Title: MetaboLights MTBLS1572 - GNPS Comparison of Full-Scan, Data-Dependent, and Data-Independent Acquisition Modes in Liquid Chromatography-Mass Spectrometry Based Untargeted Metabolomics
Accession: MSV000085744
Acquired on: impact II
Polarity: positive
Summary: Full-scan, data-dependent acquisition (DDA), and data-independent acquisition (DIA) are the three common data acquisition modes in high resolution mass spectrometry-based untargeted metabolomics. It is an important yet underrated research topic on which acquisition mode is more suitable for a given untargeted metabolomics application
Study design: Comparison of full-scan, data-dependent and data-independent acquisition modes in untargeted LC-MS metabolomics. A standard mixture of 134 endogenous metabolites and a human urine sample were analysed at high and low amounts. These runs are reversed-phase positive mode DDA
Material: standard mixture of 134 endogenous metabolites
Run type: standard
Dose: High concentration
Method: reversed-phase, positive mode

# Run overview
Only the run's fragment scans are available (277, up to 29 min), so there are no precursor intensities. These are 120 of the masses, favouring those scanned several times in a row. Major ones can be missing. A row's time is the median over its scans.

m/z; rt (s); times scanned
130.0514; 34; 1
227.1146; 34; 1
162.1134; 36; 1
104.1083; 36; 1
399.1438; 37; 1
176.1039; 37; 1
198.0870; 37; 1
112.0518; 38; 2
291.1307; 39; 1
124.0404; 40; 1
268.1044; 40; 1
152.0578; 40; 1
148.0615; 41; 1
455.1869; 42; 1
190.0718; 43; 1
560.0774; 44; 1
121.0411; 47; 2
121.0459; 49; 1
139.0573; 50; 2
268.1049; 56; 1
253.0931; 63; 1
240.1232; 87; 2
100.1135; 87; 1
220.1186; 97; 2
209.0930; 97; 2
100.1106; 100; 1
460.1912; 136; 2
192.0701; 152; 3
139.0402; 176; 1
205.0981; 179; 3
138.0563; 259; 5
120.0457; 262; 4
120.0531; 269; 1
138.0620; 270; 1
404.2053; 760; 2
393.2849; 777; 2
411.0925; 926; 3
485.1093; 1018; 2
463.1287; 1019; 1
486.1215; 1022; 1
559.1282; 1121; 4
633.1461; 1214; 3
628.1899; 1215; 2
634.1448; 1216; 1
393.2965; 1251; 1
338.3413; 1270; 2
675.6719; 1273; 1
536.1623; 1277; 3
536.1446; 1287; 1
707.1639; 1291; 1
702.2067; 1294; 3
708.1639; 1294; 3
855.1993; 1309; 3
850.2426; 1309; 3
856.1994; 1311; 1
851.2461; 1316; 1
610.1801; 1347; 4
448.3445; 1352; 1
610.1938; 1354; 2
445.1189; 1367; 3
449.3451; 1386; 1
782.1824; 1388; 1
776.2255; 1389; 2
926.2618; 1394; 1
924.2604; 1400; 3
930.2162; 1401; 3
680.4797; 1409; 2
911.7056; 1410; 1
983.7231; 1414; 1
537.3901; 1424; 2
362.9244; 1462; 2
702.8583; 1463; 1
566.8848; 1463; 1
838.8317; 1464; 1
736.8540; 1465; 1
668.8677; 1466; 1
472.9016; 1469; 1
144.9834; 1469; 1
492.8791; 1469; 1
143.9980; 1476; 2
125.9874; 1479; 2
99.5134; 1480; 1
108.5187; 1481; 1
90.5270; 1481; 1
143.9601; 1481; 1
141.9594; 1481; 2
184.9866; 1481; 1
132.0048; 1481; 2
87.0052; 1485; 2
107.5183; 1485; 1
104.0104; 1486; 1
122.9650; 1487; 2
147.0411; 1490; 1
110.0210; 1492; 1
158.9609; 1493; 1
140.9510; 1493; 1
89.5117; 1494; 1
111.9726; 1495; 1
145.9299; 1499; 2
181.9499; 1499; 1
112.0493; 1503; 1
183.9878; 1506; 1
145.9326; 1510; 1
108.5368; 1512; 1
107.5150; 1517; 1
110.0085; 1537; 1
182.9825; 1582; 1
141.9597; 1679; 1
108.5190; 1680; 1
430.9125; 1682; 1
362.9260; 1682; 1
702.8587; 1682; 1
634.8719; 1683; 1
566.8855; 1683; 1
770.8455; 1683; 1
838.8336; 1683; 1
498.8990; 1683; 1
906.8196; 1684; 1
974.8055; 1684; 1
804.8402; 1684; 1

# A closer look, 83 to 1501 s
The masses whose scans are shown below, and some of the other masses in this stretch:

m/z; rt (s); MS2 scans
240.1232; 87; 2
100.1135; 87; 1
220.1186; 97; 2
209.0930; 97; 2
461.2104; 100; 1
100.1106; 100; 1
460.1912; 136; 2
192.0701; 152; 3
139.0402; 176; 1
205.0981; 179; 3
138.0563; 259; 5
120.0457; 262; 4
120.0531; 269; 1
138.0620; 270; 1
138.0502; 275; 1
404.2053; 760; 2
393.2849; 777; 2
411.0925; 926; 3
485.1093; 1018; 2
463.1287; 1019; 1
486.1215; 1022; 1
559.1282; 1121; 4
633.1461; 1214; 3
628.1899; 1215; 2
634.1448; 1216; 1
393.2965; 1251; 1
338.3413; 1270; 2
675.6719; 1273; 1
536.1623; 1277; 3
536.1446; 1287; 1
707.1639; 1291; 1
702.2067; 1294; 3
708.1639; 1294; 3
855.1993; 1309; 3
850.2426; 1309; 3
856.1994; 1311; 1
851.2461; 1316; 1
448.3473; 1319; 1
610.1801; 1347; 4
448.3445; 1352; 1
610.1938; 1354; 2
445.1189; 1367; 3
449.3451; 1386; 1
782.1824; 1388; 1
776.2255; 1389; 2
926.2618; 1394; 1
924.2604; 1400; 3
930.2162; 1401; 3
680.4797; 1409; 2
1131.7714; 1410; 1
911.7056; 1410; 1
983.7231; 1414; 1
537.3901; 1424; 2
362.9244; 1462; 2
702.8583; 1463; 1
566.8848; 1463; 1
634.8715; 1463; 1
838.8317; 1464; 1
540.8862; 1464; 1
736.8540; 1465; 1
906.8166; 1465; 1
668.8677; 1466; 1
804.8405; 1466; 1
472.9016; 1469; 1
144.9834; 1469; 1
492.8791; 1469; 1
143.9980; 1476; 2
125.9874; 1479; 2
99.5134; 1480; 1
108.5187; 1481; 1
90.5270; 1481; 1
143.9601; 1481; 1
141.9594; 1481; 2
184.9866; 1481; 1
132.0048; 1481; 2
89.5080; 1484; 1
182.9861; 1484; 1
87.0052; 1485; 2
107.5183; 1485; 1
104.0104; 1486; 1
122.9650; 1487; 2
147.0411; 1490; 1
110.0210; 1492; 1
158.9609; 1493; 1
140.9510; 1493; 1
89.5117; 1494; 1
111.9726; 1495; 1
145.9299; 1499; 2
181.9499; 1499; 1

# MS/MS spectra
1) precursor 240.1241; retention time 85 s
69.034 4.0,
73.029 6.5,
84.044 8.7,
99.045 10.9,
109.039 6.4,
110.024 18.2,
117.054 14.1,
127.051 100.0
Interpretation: Fragments with one fitting formula: 117.054 C5H9O3+, 73.029 C3H5O2+. No confident formula. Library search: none.

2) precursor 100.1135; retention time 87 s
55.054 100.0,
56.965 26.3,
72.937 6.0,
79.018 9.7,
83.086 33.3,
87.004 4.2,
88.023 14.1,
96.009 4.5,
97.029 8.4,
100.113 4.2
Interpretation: The ion is C6H14N+. (p = 0.90).
Fragment ions:
100.113 C6H14N+ precursor
83.086 C6H11+ (loss of NH3)
55.054 C4H7+ (loss of C2H7N)

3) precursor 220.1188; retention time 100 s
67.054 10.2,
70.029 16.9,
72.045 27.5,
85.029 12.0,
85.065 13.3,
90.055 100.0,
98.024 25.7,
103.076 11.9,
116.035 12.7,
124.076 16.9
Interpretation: C9H17NO5, seen as [M+H]+. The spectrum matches pantothenic acid, CC(C)(CO)C(O)C(=O)NCCC(=O)O (MSI level 2).
Fragment ions:
124.076 C7H10NO+
116.035 C4H6NO3+ from *C(=O)NCCC(=O)O
103.076 C5H11O2+ from *C(O)C(C)(C)CO
98.024 C4H4NO2+
90.055 C3H8NO2+ (loss of C6H10O3)
85.065 C5H9O+ (loss of C4H9NO4)
72.045 C3H6NO+ (loss of C6H12O4)
70.029 C3H4NO+ (loss of C6H14O4)
67.054 C5H7+ (loss of C4H11NO5)

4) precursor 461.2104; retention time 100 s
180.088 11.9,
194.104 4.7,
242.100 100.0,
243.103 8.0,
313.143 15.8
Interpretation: Comes out with scan 3, and the two masses fit one molecule, C9H17NO5, as [M+H]+ there and [2M+Na]+ here. The ion is then C18H34N2NaO10+.
Fragment ions:
194.104 C7H16NO5+
180.088 C6H14NO5+

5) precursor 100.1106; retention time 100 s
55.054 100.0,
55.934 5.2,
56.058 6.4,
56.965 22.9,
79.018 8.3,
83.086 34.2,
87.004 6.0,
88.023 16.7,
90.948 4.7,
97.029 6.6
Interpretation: Fragments with one fitting formula: 83.086 C6H11+, 55.054 C4H7+. No confident formula. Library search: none.

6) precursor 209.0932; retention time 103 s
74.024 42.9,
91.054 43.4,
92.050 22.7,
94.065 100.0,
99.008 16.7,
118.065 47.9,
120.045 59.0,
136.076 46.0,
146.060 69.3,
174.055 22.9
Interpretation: Kynurenine, C10H12N2O3, [M+H]+, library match (level 2). SMILES Nc1ccccc1C(=O)CC(N)C(=O)O.
Fragment ions:
174.055 C10H8NO2+ (loss of H2O + NH3)
146.060 C9H8NO+ (loss of CH5NO2)
136.076 C8H10NO+ from *CC(=O)c1ccccc1N
120.045 C7H6NO+ from *C(=O)c1ccccc1N
118.065 C8H8N+ (loss of C2H5NO3)
99.008 C4H3O3+ (loss of C6H10N2)
94.065 C6H8N+ from *c1ccccc1N
92.050 C6H6N+ from *c1ccccc1N
91.054 C7H7+ (loss of C3H6N2O3)
74.024 C2H4NO2+ (loss of C8H9NO)

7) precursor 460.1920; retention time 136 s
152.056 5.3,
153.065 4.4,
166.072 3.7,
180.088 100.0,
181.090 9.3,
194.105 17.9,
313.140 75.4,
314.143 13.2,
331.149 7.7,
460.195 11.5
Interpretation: 5-methyltetrahydrofolic acid, CN1c2c(nc(N)[nH]c2=O)NCC1CNc1ccc(C(=O)NC(CCC(=O)O)C(=O)O)cc1; C20H25N7O6, [M+H]+. No standard was run. (p = 0.96).
Chance of each structure for C20H25N7O6 [M+H]+:
5-methyltetrahydrofolic acid, CN1c2c(nc(N)[nH]c2=O)NCC1CNc1ccc(C(=O)NC(CCC(=O)O)C(=O)O)cc1 0.96
not listed 0.04
Fragment ions:
460.195 C20H26N7O6+ precursor
153.065 C7H9N2O2+

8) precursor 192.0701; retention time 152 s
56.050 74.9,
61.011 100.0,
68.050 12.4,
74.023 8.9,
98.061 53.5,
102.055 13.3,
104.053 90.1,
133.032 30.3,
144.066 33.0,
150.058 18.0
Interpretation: N-acetyl-dl-methionine, C7H13NO3S, [M+H]+, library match (level 2). SMILES CSCCC(NC(C)=O)C(=O)O.
Fragment ions:
150.058 C5H12NO2S+ (loss of C2H2O)
144.066 C6H10NO3+ (loss of CH4S)
133.032 C5H9O2S+ from *C(CCSC)C(=O)O
104.053 C4H10NS+ (loss of C3H4O3)
102.055 C4H8NO2+ (loss of C3H6OS)
98.061 C5H8NO+ (loss of C2H6O2S)
74.023 C2H4NO2+ (loss of C5H10OS)
68.050 C4H6N+ (loss of C3H8O3S)
61.011 C2H5S+ (loss of C5H9NO3)
56.050 C3H6N+ (loss of C4H8O3S)

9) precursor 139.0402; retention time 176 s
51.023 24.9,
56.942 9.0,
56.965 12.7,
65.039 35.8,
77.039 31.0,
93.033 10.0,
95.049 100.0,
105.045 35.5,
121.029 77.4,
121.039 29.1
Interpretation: Likely formula C7H6O3 ([M+H]+, ion C7H7O3+). (p = 0.99). Likely class: Benzene and substituted derivatives.
Chance of each structure for C7H6O3 [M+H]+:
3-hydroxybenzoic acid, O=C(O)c1cccc(O)c1 0.32
4-Hydroxybenzoic acid, O=C(O)c1ccc(O)cc1 0.14
not listed 0.54
Fragment ions:
121.029 C7H5O2+ (loss of H2O)
95.049 C6H7O+ (loss of CO2)
93.033 C6H5O+ (loss of CH2O2)
77.039 C6H5+ (loss of CH2O3)
65.039 C5H5+ (loss of C2H2O3)
51.023 C4H3+ (loss of C3H4O3)

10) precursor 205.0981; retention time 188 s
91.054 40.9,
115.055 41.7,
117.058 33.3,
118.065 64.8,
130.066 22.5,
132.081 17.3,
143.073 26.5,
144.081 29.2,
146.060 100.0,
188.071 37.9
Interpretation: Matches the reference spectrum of Tryptophan. Formula C11H12N2O2, ion [M+H]+, structure NC(Cc1c[nH]c2ccccc12)C(=O)O.
Fragment ions:
188.071 C11H10NO2+ (loss of NH3)
146.060 C9H8NO+ (loss of C2H5NO)
144.081 C10H10N+ (loss of CH3NO2)
132.081 C9H10N+ from *Cc1c[nH]c2ccccc12
130.066 C9H8N+ indolylmethyl (quinolinium)
118.065 C8H8N+ from *c1c[nH]c2ccccc12
115.055 C9H7+ (loss of C2H6N2O2)
91.054 C7H7+ (loss of C4H6N2O2)

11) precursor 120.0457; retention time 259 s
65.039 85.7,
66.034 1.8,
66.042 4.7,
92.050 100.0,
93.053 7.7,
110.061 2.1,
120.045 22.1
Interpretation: 2-Aminobenzoic acid, Nc1ccccc1C(=O)O; C7H7NO2, [M+H-H2O]+. No standard was run. (p = 0.95).
Chance of each structure for C7H7NO2 [M+H-H2O]+:
2-Aminobenzoic acid, Nc1ccccc1C(=O)O 0.95
not listed 0.05
Fragment ions:
120.045 C7H6NO+ precursor
92.050 C6H6N+ (loss of CO)
65.039 C5H5+ (loss of C2HNO)

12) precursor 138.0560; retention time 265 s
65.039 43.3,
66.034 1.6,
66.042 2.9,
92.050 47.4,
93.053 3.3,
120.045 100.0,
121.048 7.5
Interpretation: Elutes with scan 11, and the two masses fit one molecule, C7H7NO2, as [M+H-H2O]+ there and [M+H]+ here. [M+H]+, C7H7NO2, Nc1ccccc1C(=O)O, 2-Aminobenzoic acid [level 2].
Fragment ions:
120.045 C7H6NO+ (loss of H2O)
92.050 C6H6N+ (loss of CH2O2)
65.039 C5H5+ (loss of C2H3NO2)

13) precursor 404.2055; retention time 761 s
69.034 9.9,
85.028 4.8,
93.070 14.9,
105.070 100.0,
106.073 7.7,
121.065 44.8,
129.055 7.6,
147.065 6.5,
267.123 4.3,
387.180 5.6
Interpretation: Likely formula C22H26O6 ([M+NH4]+, ion C22H30NO6+). (p = 0.97).
Chance of each structure for C22H26O6 [M+NH4]+:
Cc1ccc(C2OC3COC(c4ccc(C)cc4)OC3C(C(O)CO)O2)cc1 0.47
Cc1ccc(C2OCC(C(O)C(O)C3COC(c4ccc(C)cc4)O3)O2)cc1 0.09
Cc1ccccc1C1OC2COC(c3ccccc3C)OC2C(C(O)CO)O1 0.04
Cc1ccc(C2OCC(C3OC(c4ccc(C)cc4)OC3C(O)CO)O2)cc1 0.03
not listed 0.37
Fragment ions:
387.180 C22H27O6+ (loss of NH3)
267.123 C14H19O5+ (loss of C8H11NO)
147.065 C6H11O4+
129.055 C6H9O3+
121.065 C8H9O+
105.070 C8H9+
93.070 C7H9+
85.028 C4H5O2+
69.034 C4H5O+

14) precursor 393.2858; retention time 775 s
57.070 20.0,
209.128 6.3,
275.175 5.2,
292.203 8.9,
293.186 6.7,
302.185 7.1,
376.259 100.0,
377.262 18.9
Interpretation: Tentatively CC(C)(C)C(=O)Nc1cc(NC(=O)C(C)(C)C)cc(NC(=O)C(C)(C)C)c1 (C21H33N3O3, [M+NH4]+). (p = 0.66).
Chance of each structure for C21H33N3O3 [M+NH4]+:
CC(C)(C)C(=O)Nc1cc(NC(=O)C(C)(C)C)cc(NC(=O)C(C)(C)C)c1 0.66
N-[3,5-bis(2-methylbutanoylamino)phenyl]-2-methylbutanamide, CCC(C)C(=O)Nc1cc(NC(=O)C(C)CC)cc(NC(=O)C(C)CC)c1 0.05
not listed 0.29
Fragment ions:
376.259 C21H34N3O3+ (loss of NH3)
293.186 C16H25N2O3+ (loss of C5H12N2)
292.203 C16H26N3O2+ (loss of C5H11NO)
275.175 C16H23N2O2+ (loss of C5H14N2O)
209.128 C11H17N2O2+ (loss of C10H20N2O)
57.070 C4H9+

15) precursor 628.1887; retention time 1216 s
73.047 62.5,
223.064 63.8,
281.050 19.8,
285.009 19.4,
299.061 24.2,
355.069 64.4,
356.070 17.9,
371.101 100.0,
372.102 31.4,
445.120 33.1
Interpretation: Level 4: C27H34NO16+.
Fragment ions:
445.120 C15H25O15+ (loss of C12H9NO)
299.061 C9H15O11+
285.009 C7H9O12+
281.050 C9H13O10+

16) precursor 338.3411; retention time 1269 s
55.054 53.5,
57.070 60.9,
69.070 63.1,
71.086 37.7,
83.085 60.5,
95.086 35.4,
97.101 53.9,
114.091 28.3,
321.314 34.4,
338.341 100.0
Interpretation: [M+H]+ of FA 22:1 amide, C22H43NO; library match, given at the level the spectrum supports. The chain is known only by its carbons and double bonds.
Fragment ions:
338.341 C22H44NO+ precursor
321.314 C22H41O+ (loss of NH3)
114.091 C6H12NO+
97.101 C7H13+
95.086 C7H11+
83.085 C6H11+
71.086 C5H11+
69.070 C5H9+
57.070 C4H9+
55.054 C4H7+

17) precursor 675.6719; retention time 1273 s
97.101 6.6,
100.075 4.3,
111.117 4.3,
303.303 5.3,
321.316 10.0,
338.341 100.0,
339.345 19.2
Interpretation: Comes out with scan 16, and together they fit one molecule, C22H43NO, as [M+H]+ there and [2M+H]+ here. That would make the ion C44H87N2O2+.
Fragment ions:
338.341 C22H44NO+
321.316 C22H41O+
111.117 C8H15+
100.075 C5H10NO+
97.101 C7H13+

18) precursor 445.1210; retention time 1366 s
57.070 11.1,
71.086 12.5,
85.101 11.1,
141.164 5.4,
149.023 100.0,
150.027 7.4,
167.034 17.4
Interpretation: Reads as metal adduct ion. (p = 0.52)

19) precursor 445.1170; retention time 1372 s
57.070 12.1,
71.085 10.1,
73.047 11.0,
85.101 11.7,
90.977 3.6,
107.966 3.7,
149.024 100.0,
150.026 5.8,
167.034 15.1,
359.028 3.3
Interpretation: Reads as metal adduct ion. (p = 0.52)

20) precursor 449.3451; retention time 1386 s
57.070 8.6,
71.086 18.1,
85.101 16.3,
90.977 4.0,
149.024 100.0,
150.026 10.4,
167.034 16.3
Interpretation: Fragments with one fitting formula: 85.101 C6H13+, 71.086 C5H11+, 57.070 C4H9+. No confident formula. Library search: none.

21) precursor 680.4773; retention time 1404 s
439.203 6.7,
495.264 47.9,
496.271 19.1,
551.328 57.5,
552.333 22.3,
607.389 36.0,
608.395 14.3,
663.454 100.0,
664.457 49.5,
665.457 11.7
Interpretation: Ion formula probably C42H67NO4P+. (p = 0.86). Likely class: Organic phosphoric acids and derivatives.
Fragment ions:
663.454 C42H64O4P+ (loss of NH3)
607.389 C38H56O4P+ (loss of C4H11N)
551.328 C34H48O4P+ (loss of C8H19N)
495.264 C30H40O4P+ (loss of C12H27N)
439.203 C26H32O4P+

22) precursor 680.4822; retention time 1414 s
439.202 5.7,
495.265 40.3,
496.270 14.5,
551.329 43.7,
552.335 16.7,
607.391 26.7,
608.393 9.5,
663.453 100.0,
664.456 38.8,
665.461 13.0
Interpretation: Ion formula probably C42H67NO4P+. (p = 0.86).
Fragment ions:
663.453 C42H64O4P+ (loss of NH3)
607.391 C38H56O4P+ (loss of C4H11N)
551.329 C34H48O4P+ (loss of C8H19N)
495.265 C30H40O4P+ (loss of C12H27N)
439.202 C26H32O4P+

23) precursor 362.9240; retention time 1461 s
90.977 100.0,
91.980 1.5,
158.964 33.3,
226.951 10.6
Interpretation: Reads as salt cluster ion. (p = 0.80)

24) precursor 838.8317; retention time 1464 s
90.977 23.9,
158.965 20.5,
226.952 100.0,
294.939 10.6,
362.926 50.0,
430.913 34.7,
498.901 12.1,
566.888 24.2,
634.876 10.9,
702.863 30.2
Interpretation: Probably not a sample metabolite as such: salt cluster ion, C9H8O17F12P2Na7+. This scan alone may not settle the call. (p = 0.64)

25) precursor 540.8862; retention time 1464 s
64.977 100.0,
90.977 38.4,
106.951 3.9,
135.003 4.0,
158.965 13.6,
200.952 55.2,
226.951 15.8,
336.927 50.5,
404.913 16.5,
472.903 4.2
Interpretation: Reads as inorganic or metal-containing ion. (p = 0.80)

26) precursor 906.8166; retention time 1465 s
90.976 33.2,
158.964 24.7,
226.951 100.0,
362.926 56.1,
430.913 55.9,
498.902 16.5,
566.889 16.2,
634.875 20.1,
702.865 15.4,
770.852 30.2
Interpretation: Probably not a sample metabolite as such: salt cluster ion, C13H13O26Na14+. (p = 0.90)

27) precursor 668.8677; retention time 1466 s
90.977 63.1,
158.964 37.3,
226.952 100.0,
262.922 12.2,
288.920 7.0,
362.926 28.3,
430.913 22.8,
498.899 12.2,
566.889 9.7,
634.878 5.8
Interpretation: Reads as inorganic or metal-containing ion. (p = 0.80)

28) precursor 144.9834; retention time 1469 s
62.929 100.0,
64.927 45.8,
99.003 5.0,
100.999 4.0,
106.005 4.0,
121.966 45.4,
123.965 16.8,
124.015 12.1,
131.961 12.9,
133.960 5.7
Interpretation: Reads as inorganic or metal-containing ion. (p = 0.80)

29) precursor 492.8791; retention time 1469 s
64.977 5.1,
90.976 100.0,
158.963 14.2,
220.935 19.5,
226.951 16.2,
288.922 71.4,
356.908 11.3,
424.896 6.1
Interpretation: Reads as inorganic or metal-containing ion. (p = 0.80)

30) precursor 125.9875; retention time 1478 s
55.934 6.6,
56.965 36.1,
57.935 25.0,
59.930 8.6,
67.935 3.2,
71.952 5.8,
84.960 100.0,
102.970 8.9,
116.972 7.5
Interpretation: Reads as inorganic or metal-containing ion. (p = 0.80)

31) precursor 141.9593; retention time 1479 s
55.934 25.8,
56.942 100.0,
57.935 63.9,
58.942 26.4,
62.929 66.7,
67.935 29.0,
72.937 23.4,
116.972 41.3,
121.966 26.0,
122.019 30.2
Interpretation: Reads as inorganic or metal-containing ion. (p = 0.80)

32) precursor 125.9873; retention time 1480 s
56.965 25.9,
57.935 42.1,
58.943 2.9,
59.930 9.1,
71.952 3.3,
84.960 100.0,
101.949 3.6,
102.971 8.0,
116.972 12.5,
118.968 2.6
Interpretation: Reads as inorganic or metal-containing ion. (p = 0.80)

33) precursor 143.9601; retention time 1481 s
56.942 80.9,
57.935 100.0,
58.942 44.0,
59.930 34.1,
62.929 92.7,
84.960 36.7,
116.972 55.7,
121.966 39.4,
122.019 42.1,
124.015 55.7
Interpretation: Reads as inorganic or metal-containing ion. (p = 0.80)

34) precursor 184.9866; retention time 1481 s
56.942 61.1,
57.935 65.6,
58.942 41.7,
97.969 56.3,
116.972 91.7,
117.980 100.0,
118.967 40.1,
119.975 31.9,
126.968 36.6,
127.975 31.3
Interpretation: Reads as inorganic or metal-containing ion. (p = 0.80)

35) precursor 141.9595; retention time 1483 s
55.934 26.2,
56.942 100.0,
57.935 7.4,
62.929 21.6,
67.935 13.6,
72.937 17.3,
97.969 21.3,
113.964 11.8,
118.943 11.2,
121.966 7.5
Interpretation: Reads as inorganic or metal-containing ion. (p = 0.80)

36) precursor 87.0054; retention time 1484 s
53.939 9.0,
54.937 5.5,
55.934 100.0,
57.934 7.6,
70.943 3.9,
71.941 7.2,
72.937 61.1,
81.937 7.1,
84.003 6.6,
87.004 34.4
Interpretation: Reads as inorganic or metal-containing ion. (p = 0.80)

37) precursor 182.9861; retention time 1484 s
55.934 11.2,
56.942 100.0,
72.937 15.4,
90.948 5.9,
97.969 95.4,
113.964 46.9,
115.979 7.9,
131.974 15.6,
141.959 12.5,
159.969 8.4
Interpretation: Reads as inorganic or metal-containing ion. (p = 0.80)

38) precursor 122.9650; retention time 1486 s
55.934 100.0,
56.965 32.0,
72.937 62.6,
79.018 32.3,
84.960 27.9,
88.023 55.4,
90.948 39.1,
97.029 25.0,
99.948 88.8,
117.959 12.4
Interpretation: Probably not a sample metabolite as such: iron adduct ion, FeC3H3N2+. (p = 0.97)

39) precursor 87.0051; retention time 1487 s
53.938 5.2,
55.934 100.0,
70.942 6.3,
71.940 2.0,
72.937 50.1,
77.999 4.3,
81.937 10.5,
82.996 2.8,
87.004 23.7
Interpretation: Reads as inorganic or metal-containing ion. (p = 0.80)

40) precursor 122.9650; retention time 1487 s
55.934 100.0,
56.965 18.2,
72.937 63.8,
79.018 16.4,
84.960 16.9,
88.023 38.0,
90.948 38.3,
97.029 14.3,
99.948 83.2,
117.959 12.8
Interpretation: Probably not a sample metabolite as such: iron adduct ion, FeC3H3N2+. (p = 0.97)

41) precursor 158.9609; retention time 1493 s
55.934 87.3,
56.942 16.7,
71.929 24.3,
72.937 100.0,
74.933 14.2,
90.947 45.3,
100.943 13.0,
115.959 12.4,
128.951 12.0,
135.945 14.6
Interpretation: Reads as inorganic or metal-containing ion. (p = 0.80)

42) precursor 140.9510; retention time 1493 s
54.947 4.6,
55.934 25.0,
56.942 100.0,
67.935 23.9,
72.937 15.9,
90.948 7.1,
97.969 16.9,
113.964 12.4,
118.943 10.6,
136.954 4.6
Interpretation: Reads as inorganic or metal-containing ion. (p = 0.80)

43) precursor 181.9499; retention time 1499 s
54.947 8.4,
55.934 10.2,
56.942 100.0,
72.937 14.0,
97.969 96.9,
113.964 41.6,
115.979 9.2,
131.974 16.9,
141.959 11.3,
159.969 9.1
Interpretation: Reads as inorganic or metal-containing ion. (p = 0.80)

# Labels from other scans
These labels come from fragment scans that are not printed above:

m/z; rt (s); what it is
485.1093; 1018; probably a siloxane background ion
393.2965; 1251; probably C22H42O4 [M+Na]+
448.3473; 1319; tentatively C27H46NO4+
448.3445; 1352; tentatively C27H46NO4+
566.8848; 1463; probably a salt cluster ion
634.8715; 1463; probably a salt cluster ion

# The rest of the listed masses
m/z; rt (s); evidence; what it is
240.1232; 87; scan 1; unknown
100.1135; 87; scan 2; C6H14N+
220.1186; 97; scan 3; putatively pantothenic acid, C9H17NO5 [M+H]+
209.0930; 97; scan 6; putatively Kynurenine, C10H12N2O3 [M+H]+
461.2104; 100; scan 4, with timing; probably [2M+Na]+ of the molecule that gives 220.1186 (putatively pantothenic acid)
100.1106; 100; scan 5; unknown
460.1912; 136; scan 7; 5-methyltetrahydrofolic acid, C20H25N7O6 [M+H]+
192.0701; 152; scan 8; putatively N-acetyl-dl-methionine, C7H13NO3S [M+H]+
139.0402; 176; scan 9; probably C7H6O3 [M+H]+
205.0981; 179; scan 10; putatively Tryptophan, C11H12N2O2 [M+H]+
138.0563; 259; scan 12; putatively 2-Aminobenzoic acid, C7H7NO2 [M+H]+
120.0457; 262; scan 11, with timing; probably [M+H-H2O]+ of the molecule that gives 138.0563 (putatively 2-Aminobenzoic acid)
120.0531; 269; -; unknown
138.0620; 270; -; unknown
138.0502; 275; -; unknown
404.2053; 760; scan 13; probably C22H26O6 [M+NH4]+
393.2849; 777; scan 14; tentatively CC(C)(C)C(=O)Nc1cc(NC(=O)C(C)(C)C)cc(NC(=O)C(C)(C)C)c1, C21H33N3O3 [M+NH4]+, usually a lab contaminant
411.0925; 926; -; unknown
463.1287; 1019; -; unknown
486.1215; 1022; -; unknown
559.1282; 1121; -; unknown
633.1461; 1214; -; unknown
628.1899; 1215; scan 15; C27H34NO16+
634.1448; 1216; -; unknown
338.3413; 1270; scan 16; putatively FA 22:1 amide, C22H43NO [M+H]+, usually a lab contaminant
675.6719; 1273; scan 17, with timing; probably [2M+H]+ of the molecule that gives 338.3413 (putatively FA 22:1 amide), usually a lab contaminant
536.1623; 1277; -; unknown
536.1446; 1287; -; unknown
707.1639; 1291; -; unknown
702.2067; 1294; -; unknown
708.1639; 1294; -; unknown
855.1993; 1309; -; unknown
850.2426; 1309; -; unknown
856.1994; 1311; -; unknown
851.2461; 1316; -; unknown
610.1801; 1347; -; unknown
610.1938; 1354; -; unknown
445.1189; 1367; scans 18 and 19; probably a metal adduct ion
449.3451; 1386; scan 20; unknown
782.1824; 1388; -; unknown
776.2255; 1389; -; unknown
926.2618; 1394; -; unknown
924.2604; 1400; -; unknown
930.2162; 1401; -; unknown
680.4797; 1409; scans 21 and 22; tentatively C42H67NO4P+
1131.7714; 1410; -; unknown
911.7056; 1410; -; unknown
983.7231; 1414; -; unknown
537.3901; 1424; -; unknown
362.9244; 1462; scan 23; probably a salt cluster ion
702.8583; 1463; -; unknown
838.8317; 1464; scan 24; probably a salt cluster ion
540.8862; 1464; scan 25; probably an inorganic or metal-containing ion
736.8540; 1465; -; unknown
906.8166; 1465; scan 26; probably a salt cluster ion
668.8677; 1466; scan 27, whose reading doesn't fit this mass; unknown
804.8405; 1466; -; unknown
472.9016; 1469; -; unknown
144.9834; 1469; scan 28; probably an inorganic or metal-containing ion
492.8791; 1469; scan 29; probably an inorganic or metal-containing ion
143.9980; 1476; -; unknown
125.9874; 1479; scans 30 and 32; probably an inorganic or metal-containing ion
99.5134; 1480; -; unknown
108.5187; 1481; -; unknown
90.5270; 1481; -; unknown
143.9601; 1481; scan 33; probably an inorganic or metal-containing ion
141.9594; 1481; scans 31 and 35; probably an inorganic or metal-containing ion
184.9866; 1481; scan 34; probably an inorganic or metal-containing ion
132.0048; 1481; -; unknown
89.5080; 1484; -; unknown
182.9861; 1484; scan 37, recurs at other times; probably an inorganic or metal-containing ion (perhaps background, or a peak's tail)
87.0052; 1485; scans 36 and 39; probably an inorganic or metal-containing ion
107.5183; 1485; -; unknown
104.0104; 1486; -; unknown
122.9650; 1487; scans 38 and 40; probably an iron adduct ion
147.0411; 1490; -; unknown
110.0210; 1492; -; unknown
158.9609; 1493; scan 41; probably an inorganic or metal-containing ion
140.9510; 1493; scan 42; probably an inorganic or metal-containing ion
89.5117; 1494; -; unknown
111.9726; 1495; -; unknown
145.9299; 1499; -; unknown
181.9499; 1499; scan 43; probably an inorganic or metal-containing ion

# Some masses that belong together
- At 97 s, 2 masses probably come from one molecule, putatively pantothenic acid (C9H17NO5): 220.1186 [M+H]+ and 461.2104 [2M+Na]+.
- At 259 s, 2 masses probably come from one molecule, putatively 2-Aminobenzoic acid (C7H7NO2): 138.0563 [M+H]+ and 120.0457 [M+H-H2O]+.
- At 1270 s, 2 masses probably come from one molecule, putatively FA 22:1 amide (C22H43NO), usually a lab contaminant: 338.3413 [M+H]+ and 675.6719 [2M+H]+.